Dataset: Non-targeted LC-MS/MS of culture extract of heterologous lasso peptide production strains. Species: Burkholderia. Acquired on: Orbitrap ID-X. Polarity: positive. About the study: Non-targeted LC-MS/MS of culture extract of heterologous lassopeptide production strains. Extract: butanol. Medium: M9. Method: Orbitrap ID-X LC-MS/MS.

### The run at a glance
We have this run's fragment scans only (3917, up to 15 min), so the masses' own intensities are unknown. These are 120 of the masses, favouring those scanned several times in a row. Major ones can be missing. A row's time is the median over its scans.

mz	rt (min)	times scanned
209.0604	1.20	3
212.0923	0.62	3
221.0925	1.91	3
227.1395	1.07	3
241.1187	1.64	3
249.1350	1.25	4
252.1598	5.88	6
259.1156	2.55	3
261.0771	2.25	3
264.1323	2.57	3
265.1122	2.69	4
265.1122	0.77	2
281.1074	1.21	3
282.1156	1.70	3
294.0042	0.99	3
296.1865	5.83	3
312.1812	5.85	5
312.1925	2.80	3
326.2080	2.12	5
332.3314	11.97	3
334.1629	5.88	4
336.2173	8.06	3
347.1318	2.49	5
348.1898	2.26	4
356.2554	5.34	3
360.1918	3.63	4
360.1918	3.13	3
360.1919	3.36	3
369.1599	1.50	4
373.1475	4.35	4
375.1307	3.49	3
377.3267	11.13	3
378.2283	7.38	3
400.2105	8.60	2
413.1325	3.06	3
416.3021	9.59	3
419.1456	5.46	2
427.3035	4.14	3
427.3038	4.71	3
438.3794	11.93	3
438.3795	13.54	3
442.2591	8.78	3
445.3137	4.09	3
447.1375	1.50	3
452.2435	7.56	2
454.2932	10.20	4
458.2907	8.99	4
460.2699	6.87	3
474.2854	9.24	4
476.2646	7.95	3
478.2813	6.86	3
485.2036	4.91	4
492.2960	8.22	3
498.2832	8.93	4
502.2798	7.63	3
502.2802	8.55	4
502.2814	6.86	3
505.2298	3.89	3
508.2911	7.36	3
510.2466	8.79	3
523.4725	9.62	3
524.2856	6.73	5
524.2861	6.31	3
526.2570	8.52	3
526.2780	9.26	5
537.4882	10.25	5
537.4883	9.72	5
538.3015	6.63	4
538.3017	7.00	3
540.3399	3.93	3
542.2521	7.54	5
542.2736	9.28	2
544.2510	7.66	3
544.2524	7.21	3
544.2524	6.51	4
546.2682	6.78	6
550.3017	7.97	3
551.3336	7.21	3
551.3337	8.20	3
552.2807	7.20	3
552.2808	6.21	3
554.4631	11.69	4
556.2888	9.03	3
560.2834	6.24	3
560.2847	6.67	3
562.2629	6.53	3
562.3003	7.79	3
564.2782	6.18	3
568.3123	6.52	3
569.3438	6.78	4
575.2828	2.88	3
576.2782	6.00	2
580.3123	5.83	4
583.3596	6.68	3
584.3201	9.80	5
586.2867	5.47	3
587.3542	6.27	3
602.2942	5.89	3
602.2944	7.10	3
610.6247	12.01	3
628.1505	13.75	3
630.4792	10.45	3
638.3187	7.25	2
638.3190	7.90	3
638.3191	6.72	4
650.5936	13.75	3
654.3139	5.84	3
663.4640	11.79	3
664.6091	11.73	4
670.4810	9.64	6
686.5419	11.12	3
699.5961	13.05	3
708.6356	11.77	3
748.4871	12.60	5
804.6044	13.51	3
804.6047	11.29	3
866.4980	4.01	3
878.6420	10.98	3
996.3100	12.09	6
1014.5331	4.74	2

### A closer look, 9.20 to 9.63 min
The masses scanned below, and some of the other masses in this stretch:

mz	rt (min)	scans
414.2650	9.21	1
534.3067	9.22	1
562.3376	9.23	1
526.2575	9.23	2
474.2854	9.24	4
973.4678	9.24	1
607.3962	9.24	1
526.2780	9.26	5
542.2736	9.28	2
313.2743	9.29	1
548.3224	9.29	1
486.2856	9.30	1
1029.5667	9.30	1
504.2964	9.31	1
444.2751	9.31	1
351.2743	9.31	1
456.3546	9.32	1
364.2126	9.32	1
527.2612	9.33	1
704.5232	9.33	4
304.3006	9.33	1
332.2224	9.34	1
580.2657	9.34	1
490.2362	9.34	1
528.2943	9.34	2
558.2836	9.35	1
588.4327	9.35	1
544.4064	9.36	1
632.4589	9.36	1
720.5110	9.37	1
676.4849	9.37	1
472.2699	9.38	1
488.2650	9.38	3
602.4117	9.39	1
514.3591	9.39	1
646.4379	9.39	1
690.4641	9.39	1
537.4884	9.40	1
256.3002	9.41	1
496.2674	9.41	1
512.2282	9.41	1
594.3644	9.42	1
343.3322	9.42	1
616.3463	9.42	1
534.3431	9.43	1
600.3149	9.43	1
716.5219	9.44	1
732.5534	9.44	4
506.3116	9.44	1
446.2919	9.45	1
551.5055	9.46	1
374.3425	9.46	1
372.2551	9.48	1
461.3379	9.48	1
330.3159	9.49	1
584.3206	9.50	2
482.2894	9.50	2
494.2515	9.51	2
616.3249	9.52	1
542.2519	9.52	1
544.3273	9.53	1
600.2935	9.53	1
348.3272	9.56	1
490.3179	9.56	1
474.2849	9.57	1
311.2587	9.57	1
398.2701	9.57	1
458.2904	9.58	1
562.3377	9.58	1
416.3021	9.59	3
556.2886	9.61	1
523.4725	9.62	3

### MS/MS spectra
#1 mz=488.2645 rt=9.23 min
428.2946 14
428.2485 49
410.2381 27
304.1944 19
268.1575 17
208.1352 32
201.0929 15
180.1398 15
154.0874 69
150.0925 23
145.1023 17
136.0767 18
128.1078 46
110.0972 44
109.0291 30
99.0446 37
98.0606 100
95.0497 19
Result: The ion is C27H38NO7+. This scan alone may not settle the call.

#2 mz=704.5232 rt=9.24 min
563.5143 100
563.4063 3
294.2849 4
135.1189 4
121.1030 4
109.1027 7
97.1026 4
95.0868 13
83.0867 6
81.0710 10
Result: The ion is C38H75NO8P+. Class: Glycerophospholipids.
Peak formulas, by exact mass: 563.5143: C33H72O4P+

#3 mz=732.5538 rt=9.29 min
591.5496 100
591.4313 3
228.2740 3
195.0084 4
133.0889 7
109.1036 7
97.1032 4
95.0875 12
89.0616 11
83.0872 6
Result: Candidate ion formulas, none certain: C40H79NO8P+, score 0.14.

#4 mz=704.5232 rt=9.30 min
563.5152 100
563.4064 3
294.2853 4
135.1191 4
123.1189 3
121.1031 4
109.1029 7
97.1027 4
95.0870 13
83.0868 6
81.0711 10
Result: The ion is C38H75NO8P+. Class: Glycerophospholipids.
Peak formulas, by exact mass: 563.5152: C33H72O4P+

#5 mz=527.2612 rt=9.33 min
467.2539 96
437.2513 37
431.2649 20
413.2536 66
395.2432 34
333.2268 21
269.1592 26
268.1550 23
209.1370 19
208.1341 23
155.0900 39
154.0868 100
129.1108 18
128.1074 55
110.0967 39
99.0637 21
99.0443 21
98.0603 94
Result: Best ion formula, uncertain: C27H41ClNO7+. The selected precursor is its M+1 isotope peak.

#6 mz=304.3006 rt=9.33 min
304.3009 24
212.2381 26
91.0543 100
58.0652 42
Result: Benzododecinium, CCCCCCCCCCCC[N+](C)(C)Cc1ccccc1 or a close isomer (C21H38N, [M]+). Class: Benzene and substituted derivatives.
Peak formulas, by exact mass: 58.0652: C3H8N+ | 91.0543: C7H7+ | 212.2381: C14H30N+ | 304.3009: precursor

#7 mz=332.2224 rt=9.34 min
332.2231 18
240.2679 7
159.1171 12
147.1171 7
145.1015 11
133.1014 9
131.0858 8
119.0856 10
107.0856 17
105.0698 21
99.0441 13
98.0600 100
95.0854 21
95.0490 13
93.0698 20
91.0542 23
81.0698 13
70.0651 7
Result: The ion is C20H30NO3+.
Peak formulas, by exact mass: 70.0651: C4H8N+ | 81.0698: C6H9+ | 91.0542: C7H7+ | 93.0698: C7H9+ | 95.0490: C6H7O+ | 95.0854: C7H11+ | 98.0600: C5H8NO+ | 99.0441: C5H7O2+ | 105.0698: C8H9+ | 107.0856: C8H11+ | 119.0856: C9H11+ | 131.0858: C10H11+ | 133.1014: C10H13+ | 145.1015: C11H13+ | 147.1171: C11H15+ | 159.1171: C12H15+ | 332.2231: precursor

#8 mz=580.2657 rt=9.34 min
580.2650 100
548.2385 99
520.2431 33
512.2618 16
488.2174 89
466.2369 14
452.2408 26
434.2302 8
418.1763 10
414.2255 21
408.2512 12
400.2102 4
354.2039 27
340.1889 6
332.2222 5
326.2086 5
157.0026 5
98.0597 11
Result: Losses from the precursor: CH4O to 548.2385, C2H4O2 to 520.2431. Candidate ion formulas, none certain: C31H38N3O8+, score 0.11.

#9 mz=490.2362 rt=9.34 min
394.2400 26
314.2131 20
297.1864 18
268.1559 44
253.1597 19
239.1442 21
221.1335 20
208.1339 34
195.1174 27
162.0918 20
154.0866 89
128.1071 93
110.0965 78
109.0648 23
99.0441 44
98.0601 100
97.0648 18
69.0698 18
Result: Low-mass fragments fit 154.0866 C8H12NO2+, 128.1071 C7H14NO+, 110.0965 C7H12N+, 109.0648 C7H9O+, 99.0441 C5H7O2+, 98.0601 C5H8NO+, 97.0648 C6H9O+, 69.0698 C5H9+.

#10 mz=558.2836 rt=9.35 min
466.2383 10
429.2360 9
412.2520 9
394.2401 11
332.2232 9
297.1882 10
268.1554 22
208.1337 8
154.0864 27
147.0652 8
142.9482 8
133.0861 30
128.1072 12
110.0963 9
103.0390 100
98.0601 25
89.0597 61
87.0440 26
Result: Best ion formula, uncertain: C28H45ClNO8+.
Structure candidates for C28H44ClNO8 [M+H]+, most likely first: COC1(C)CC(O)(CCl)C(O)C(C=CC(C)=CCC2OC(C)C(NC(=O)C=CC(C)OC(C)=O)CC2C)O1 29% | something else 71%
Peak formulas, by exact mass: 87.0440: C4H7O2+ | 98.0601: C5H8NO+ | 103.0390: C4H7O3+ | 110.0963: C7H12N+ | 128.1072: C7H14NO+ | 147.0652: C6H11O4+ | 154.0864: C8H12NO2+ | 208.1337: C12H18NO2+ | 268.1554: C14H22NO4+ | 332.2232: C20H30NO3+

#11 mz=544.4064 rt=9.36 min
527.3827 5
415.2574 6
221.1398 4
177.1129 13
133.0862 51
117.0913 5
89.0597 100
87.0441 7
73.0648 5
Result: [M+NH4]+ of C26H54O10; best candidate, uncertain: CCCCCCCCOCCOCCOCCOCCOCCOCCOCCOCCOCCO. Class: Organooxygen compounds.
Structure candidates for C26H54O10 [M+NH4]+, most likely first: CCCCCCCCOCCOCCOCCOCCOCCOCCOCCOCCOCCO 66% | CCCCC(CC)COCCOCCOCCOCCOCCOCCOCCOCCOCCO 4% | something else 30%
Peak formulas, by exact mass: 73.0648: C4H9O+ | 87.0441: C4H7O2+ | 89.0597: C4H9O2+ | 117.0913: C6H13O2+ | 133.0862: C6H13O3+ | 177.1129: C8H17O4+

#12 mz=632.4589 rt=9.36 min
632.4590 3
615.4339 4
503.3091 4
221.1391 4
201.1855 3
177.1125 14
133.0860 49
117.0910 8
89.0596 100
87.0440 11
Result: [M+NH4]+ of C30H62O12; best candidate, uncertain: CCCCCCCCOCCOCCOCCOCCOCCOCCOCCOCCOCCOCCOCCO. Class: Organooxygen compounds.
Structure candidates for C30H62O12 [M+NH4]+, most likely first: CCCCCCCCOCCOCCOCCOCCOCCOCCOCCOCCOCCOCCOCCO 61% | something else 39%
Peak formulas, by exact mass: 87.0440: C4H7O2+ | 89.0596: C4H9O2+ | 117.0910: C6H13O2+ | 133.0860: C6H13O3+ | 177.1125: C8H17O4+ | 221.1391: C10H21O5+ | 632.4590: precursor

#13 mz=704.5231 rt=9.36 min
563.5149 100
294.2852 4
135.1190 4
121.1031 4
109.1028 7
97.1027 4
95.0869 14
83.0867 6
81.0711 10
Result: The ion is C38H75NO8P+.
Peak formulas, by exact mass: 563.5149: C33H72O4P+

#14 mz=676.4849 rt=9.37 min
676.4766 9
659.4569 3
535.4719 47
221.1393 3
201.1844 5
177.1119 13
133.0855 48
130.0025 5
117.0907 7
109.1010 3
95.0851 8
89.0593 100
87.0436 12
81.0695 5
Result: [M+NH4]+ of C32H66O13; best candidate, uncertain: CCCCCCCCOCCOCCOCCOCCOCCOCCOCCOCCOCCOCCOCCOCCO. Class: Organooxygen compounds.
Structure candidates for C32H66O13 [M+NH4]+, most likely first: CCCCCCCCOCCOCCOCCOCCOCCOCCOCCOCCOCCOCCOCCOCCO 52% | something else 48%
Peak formulas, by exact mass: 81.0695: C6H9+ | 87.0436: C4H7O2+ | 89.0593: C4H9O2+ | 95.0851: C7H11+ | 117.0907: C6H13O2+ | 133.0855: C6H13O3+ | 177.1119: C8H17O4+ | 201.1844: C12H25O2+ | 676.4766: precursor

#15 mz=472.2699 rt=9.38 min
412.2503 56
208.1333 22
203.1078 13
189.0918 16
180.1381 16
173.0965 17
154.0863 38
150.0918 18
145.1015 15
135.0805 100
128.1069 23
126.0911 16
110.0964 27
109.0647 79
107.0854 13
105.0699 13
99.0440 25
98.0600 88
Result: The ion is C27H38NO6+.
Peak formulas, by exact mass: 98.0600: C5H8NO+ | 99.0440: C5H7O2+ | 105.0699: C8H9+ | 107.0854: C8H11+ | 109.0647: C7H9O+ | 110.0964: C7H12N+ | 126.0911: C7H12NO+ | 128.1069: C7H14NO+ | 135.0805: C9H11O+ | 145.1015: C11H13+ | 150.0918: C9H12NO+ | 154.0863: C8H12NO2+ | 173.0965: C12H13O+ | 180.1381: C11H18NO+ | 189.0918: C12H13O2+ | 208.1333: C12H18NO2+

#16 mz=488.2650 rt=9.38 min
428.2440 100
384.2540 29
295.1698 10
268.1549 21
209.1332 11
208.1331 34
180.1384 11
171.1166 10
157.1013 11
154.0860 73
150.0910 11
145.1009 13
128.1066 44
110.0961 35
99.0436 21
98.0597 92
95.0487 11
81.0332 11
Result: Level 3: related to the [M+H-2H2O]+ ion of a known compound, CC(=O)OC(C)C=CC(=O)NC1CC(C)C(CC=C(C)C=CC2OC(C)(O)CC3(CO3)C2O)OC1C, with +O (+15.9949 Da). (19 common, 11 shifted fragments) Ion formula C27H38NO7+. The formula is firmer than the structure.
Peak formulas, by exact mass: 81.0332: C5H5O+ | 95.0487: C6H7O+ | 98.0597: C5H8NO+ | 99.0436: C5H7O2+ | 110.0961: C7H12N+ | 128.1066: C7H14NO+ | 145.1009: C11H13+ | 154.0860: C8H12NO2+ | 157.1013: C12H13+ | 180.1384: C11H18NO+ | 208.1331: C12H18NO2+ | 268.1549: C14H22NO4+ | 295.1698: C20H23O2+ | 428.2440: C25H34NO5+

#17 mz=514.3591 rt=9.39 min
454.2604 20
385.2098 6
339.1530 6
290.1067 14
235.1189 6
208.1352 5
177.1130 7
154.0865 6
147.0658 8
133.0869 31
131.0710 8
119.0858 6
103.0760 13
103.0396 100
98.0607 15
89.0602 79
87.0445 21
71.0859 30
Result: [M+NH4]+ of C24H48O10; best candidate, uncertain: CCCCCCCCOCCOCCOCCOCCOCCOCCOCCOCC(=O)O.
Structure candidates for C24H48O10 [M+NH4]+, most likely first: CCCCCCCCOCCOCCOCCOCCOCCOCCOCCOCC(=O)O 51% | something else 49%
Peak formulas, by exact mass: 71.0859: C5H11+ | 87.0445: C4H7O2+ | 89.0602: C4H9O2+ | 103.0396: C4H7O3+ | 103.0760: C5H11O2+ | 119.0858: C9H11+ | 131.0710: C6H11O3+ | 147.0658: C6H11O4+ | 154.0865: C8H12NO2+ | 177.1130: C8H17O4+ | 290.1067: C8H20NO10+

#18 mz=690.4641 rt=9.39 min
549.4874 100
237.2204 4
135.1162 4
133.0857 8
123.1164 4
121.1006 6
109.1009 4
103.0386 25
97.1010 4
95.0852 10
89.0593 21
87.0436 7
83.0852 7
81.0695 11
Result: The ion is C32H68NO14+. This scan alone may not settle the call. Much of the strong signal is not assigned to this ion.

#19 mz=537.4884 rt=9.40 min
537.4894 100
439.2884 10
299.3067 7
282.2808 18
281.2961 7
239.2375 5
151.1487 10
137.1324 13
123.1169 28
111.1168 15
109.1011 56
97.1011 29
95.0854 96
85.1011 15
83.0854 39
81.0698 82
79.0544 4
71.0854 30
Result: Candidate ion formulas, none certain: C34H65O4+, score 0.80. Assuming C34H65O4+: assigned product ions: 239.2375 C16H31O+, 151.1487 C11H19+, 137.1324 C10H17+, 123.1169 C9H15+, 111.1168 C8H15+, 109.1011 C8H13+, 97.1011 C7H13+, 95.0854 C7H11+, 85.1011 C6H13+, 83.0854 C6H11+, 81.0698 C6H9+, 79.0544 C6H7+, 71.0854 C5H11+.

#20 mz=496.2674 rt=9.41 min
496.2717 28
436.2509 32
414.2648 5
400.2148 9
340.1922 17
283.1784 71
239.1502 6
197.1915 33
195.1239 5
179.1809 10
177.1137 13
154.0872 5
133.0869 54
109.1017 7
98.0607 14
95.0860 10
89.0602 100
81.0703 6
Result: C27H39NNaO6+; most likely C27H39NO6 as [M+Na]+. No structure assigned. This scan alone may not settle the call.
Structure candidates for C27H39NO6 [M+Na]+, most likely first: CC(=O)OC(C)C=CC(=O)NC1CC(C)C(CC=C(C)C=CC2CC3(C=C(C)O2)CO3)OC1C (in silico) 17% | CC(=O)OC(C)C=CC(=O)NC1CC(C)C(=CC=C(C)C=CC2CC3(CCO2)OC3C)OC1C 4% | something else 79%
Peak formulas, by exact mass: 81.0703: C6H9+ | 95.0860: C7H11+ | 98.0607: C5H8NO+ | 109.1017: C8H13+ | 283.1784: C15H25NO4+• | 340.1922: C21H26NO3+ | 414.2648: C25H36NO4+ | 496.2717: precursor

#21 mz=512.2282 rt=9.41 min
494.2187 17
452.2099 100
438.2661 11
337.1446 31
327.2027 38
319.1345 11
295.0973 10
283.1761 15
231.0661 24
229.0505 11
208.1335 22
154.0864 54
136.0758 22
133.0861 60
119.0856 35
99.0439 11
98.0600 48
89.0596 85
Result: Low-mass fragments fit 154.0864 C8H12NO2+, 136.0758 C8H10NO+, 133.0861 C6H13O3+, 119.0856 C9H11+, 99.0439 C5H7O2+, 98.0600 C5H8NO+, 89.0596 C4H9O2+. Often a marker: 136.0758 (tyrosine immonium), 133.0861 (polyethylene glycol unit), 89.0596 (polyethylene glycol unit); isomers are possible.

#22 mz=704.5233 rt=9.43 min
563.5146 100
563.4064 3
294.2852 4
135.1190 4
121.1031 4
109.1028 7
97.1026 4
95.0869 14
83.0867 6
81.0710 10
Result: The ion is C38H75NO8P+.
Peak formulas, by exact mass: 563.5146: C33H72O4P+

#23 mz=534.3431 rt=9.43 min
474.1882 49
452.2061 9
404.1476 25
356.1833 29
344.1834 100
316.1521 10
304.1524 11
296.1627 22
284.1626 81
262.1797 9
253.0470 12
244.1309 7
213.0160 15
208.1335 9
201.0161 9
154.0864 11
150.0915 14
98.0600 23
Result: C30H48NO7+; most likely C30H47NO7 as [M+H]+. No structure assigned. This scan alone may not settle the call.
Peak formulas, by exact mass: 98.0600: C5H8NO+ | 150.0915: C9H12NO+ | 154.0864: C8H12NO2+ | 208.1335: C12H18NO2+ | 262.1797: C16H24NO2+ | 284.1626: C15H24O5+• | 296.1627: C16H24O5+• | 344.1834: C17H28O7+• | 356.1833: C18H28O7+•

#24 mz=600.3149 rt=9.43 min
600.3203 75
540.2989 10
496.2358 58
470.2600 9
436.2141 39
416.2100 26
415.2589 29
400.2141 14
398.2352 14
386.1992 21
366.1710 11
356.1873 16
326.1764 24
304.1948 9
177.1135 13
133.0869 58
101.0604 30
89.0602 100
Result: Low-mass fragments fit 101.0604 C5H9O2+, 89.0602 C4H9O2+. Often a marker: 89.0602 (polyethylene glycol unit); isomers are possible.

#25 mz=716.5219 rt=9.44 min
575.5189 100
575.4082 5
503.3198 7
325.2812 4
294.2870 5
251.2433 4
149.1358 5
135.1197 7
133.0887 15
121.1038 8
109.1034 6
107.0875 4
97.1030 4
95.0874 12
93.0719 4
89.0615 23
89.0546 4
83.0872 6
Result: C39H75NO8P+; most likely C39H74NO8P as [M+H]+. No structure assigned. Class: Glycerophospholipids.
Peak formulas, by exact mass: 575.4082: C31H60O7P+

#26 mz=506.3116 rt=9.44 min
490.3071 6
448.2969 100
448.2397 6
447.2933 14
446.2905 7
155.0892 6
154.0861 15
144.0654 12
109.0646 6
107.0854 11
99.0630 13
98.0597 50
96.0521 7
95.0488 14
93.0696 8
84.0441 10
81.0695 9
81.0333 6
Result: C28H44NO7+; most likely C28H43NO7 as [M+H]+. No structure assigned. Much of the strong signal is not assigned to this ion.

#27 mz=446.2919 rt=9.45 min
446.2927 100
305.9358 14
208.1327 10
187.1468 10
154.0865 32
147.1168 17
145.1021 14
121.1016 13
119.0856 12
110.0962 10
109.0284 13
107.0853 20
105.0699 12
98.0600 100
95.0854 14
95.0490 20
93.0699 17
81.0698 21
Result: Candidate ion formulas, none certain: C26H40NO5+, score 0.53. Assuming C26H40NO5+: fragments: 208.1327 C12H18NO2+, 154.0865 C8H12NO2+, 147.1168 C11H15+, 145.1021 C11H13+, 121.1016 C9H13+, 119.0856 C9H11+, 110.0962 C7H12N+, 109.0284 C6H5O2+, 107.0853 C8H11+, 105.0699 C8H9+, 98.0600 C5H8NO+, 95.0854 C7H11+, 95.0490 C6H7O+, 93.0699 C7H9+, 81.0698 C6H9+. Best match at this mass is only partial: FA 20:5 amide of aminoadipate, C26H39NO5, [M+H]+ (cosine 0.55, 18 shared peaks).

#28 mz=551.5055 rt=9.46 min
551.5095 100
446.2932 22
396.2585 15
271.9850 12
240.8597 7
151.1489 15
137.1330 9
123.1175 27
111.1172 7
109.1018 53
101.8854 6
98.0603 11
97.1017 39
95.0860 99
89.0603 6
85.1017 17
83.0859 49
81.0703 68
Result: Low-mass fragments fit 137.1330 C10H17+, 123.1175 C9H15+, 111.1172 C8H15+, 109.1018 C8H13+, 98.0603 C5H8NO+, 97.1017 C7H13+, 95.0860 C7H11+, 89.0603 C4H9O2+, 85.1017 C6H13+, 83.0859 C6H11+, 81.0703 C6H9+. Candidate ion formulas, none certain: C36H63N4+, score 0.11.

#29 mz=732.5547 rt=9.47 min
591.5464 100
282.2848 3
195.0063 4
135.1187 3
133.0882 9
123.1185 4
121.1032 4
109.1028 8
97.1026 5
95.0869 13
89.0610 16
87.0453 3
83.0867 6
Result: Best ion formula, uncertain: C40H79NO8P+. The call may need more than this one scan.
Peak formulas, by exact mass: 591.5464: C35H76O4P+

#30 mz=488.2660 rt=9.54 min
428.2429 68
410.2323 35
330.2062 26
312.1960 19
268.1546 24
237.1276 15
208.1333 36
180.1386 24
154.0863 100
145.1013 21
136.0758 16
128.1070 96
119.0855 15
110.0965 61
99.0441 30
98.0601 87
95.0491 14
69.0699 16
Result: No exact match. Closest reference: a known compound, CC(=O)OC(C)C=CC(=O)NC1CC(C)C(CC=C(C)C=CC2OC(C)(O)CC3(CO3)C2O)OC1C ([M+H-2H2O]+ 472.2694), shifted by +15.9949 (+O). 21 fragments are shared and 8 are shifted. Ion formula C27H38NO7+. The scaffold is a hypothesis.
Peak formulas, by exact mass: 69.0699: C5H9+ | 95.0491: C6H7O+ | 98.0601: C5H8NO+ | 99.0441: C5H7O2+ | 110.0965: C7H12N+ | 119.0855: C9H11+ | 128.1070: C7H14NO+ | 145.1013: C11H13+ | 154.0863: C8H12NO2+ | 180.1386: C11H18NO+ | 208.1333: C12H18NO2+ | 237.1276: C17H17O+ | 268.1546: C14H22NO4+ | 330.2062: C20H28NO3+ | 410.2323: C25H32NO4+ | 428.2429: C25H34NO5+

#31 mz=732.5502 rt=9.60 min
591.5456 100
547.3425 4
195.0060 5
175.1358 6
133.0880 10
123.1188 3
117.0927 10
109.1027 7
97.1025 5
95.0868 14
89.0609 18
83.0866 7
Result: Best ion formula, uncertain: C36H78NO13+. This scan alone may not settle the call.

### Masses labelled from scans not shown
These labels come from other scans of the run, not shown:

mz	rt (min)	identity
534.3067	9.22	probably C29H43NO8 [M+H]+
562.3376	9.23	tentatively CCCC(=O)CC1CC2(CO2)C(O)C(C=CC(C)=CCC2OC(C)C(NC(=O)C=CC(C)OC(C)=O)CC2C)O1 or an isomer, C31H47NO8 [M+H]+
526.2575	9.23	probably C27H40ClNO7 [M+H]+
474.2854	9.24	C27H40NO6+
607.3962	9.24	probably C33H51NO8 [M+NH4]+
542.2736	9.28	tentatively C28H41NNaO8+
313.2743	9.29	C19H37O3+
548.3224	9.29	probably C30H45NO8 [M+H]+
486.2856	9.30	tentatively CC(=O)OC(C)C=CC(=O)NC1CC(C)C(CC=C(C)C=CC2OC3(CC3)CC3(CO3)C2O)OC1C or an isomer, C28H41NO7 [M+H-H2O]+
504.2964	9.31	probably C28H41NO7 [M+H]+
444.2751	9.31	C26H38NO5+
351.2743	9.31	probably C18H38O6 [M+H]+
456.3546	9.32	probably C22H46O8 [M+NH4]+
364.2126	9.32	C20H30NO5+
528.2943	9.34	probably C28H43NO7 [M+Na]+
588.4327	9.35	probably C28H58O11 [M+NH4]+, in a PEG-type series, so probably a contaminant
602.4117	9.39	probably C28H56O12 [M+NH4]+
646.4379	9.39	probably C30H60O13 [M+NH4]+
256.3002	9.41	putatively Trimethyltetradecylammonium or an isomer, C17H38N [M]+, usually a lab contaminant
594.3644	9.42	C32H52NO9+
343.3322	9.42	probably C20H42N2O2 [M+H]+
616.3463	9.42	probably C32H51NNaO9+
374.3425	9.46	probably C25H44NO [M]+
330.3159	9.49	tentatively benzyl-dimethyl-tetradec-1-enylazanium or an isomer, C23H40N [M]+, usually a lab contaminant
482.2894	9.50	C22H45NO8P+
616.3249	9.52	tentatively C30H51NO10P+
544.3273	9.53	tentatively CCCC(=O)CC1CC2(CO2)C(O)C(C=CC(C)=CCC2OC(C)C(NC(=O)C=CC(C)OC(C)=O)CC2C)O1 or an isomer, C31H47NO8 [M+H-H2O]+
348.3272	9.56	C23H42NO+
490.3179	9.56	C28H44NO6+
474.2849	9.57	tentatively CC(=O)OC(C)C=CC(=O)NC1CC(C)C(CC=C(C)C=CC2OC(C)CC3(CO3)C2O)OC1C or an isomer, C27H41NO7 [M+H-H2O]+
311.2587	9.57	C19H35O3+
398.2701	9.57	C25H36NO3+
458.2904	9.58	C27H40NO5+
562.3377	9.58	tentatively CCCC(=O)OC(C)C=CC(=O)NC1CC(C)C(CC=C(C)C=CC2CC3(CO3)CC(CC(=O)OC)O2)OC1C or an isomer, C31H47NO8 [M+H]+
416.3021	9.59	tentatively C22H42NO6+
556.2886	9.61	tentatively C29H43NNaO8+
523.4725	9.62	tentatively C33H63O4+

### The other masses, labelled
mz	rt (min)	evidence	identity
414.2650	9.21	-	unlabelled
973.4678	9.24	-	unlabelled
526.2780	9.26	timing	probably [M+Na]+ of the molecule that gives 504.2964 (C28H41NO7)
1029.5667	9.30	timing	probably [2M+Na]+ of the molecule that gives 486.2856 (C28H41NO7)
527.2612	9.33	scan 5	perhaps an isotope peak of C27H41ClNO7+
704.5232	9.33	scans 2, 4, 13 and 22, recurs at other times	C38H75NO8P+ (perhaps background, or a peak's tail)
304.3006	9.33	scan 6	Benzododecinium or an isomer, C21H38N [M]+, usually a lab contaminant
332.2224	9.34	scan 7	C20H30NO3+
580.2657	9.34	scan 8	unlabelled
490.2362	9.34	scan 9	unlabelled
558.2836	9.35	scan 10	tentatively C28H45ClNO8+
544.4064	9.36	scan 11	tentatively CCCCCCCCOCCOCCOCCOCCOCCOCCOCCOCCOCCO, C26H54O10 [M+NH4]+, usually a lab contaminant
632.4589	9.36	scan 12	tentatively CCCCCCCCOCCOCCOCCOCCOCCOCCOCCOCCOCCOCCOCCO, C30H62O12 [M+NH4]+, usually a lab contaminant
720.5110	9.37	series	probably an ethoxylated polymer, in a series with steps of C2H4O
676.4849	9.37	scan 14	tentatively CCCCCCCCOCCOCCOCCOCCOCCOCCOCCOCCOCCOCCOCCOCCO, C32H66O13 [M+NH4]+, usually a lab contaminant
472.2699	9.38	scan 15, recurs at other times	C27H38NO6+ (perhaps background, or a peak's tail)
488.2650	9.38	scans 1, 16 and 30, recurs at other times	probably C27H38NO7+ (perhaps background, or a peak's tail)
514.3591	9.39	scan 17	tentatively CCCCCCCCOCCOCCOCCOCCOCCOCCOCCOCC(=O)O, C24H48O10 [M+NH4]+, usually a lab contaminant
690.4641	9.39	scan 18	probably C32H68NO14+ (the spectrum may be mixed)
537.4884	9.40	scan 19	unlabelled
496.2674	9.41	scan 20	probably C27H39NO6 [M+Na]+
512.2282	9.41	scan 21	unlabelled
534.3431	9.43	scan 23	probably C30H47NO7 [M+H]+
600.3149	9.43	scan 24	unlabelled
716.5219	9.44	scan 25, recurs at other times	probably C39H74NO8P [M+H]+ (perhaps background, or a peak's tail)
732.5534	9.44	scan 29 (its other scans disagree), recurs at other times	tentatively C40H79NO8P+ (perhaps background, or a peak's tail)
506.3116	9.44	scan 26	probably C28H43NO7 [M+H]+ (the spectrum may be mixed)
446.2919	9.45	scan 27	unlabelled
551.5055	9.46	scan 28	unlabelled
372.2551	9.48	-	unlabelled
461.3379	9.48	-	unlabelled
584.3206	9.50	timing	probably [M+Na]+ of the molecule that gives 562.3377 (C31H47NO8)
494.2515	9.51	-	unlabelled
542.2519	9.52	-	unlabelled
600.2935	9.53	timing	probably [M+K]+ of the molecule that gives 562.3377 (C31H47NO8)

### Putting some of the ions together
- At 9.30 min, 2 masses probably come from one molecule, tentatively CC(=O)OC(C)C=CC(=O)NC1CC(C)C(CC=C(C)C=CC2OC3(CC3)CC3(CO3)C2O)OC1C or an isomer (C28H41NO7): 486.2856 [M+H-H2O]+ and 1029.5667 [2M+Na]+.
- At 9.31 min, 2 masses probably come from one molecule, C28H41NO7: 504.2964 [M+H]+ and 526.2780 [M+Na]+.
- At 9.58 min, 3 masses probably come from one molecule, tentatively CCCC(=O)OC(C)C=CC(=O)NC1CC(C)C(CC=C(C)C=CC2CC3(CO3)CC(CC(=O)OC)O2)OC1C or an isomer (C31H47NO8): 562.3377 [M+H]+, 584.3206 [M+Na]+ and 600.2935 [M+K]+.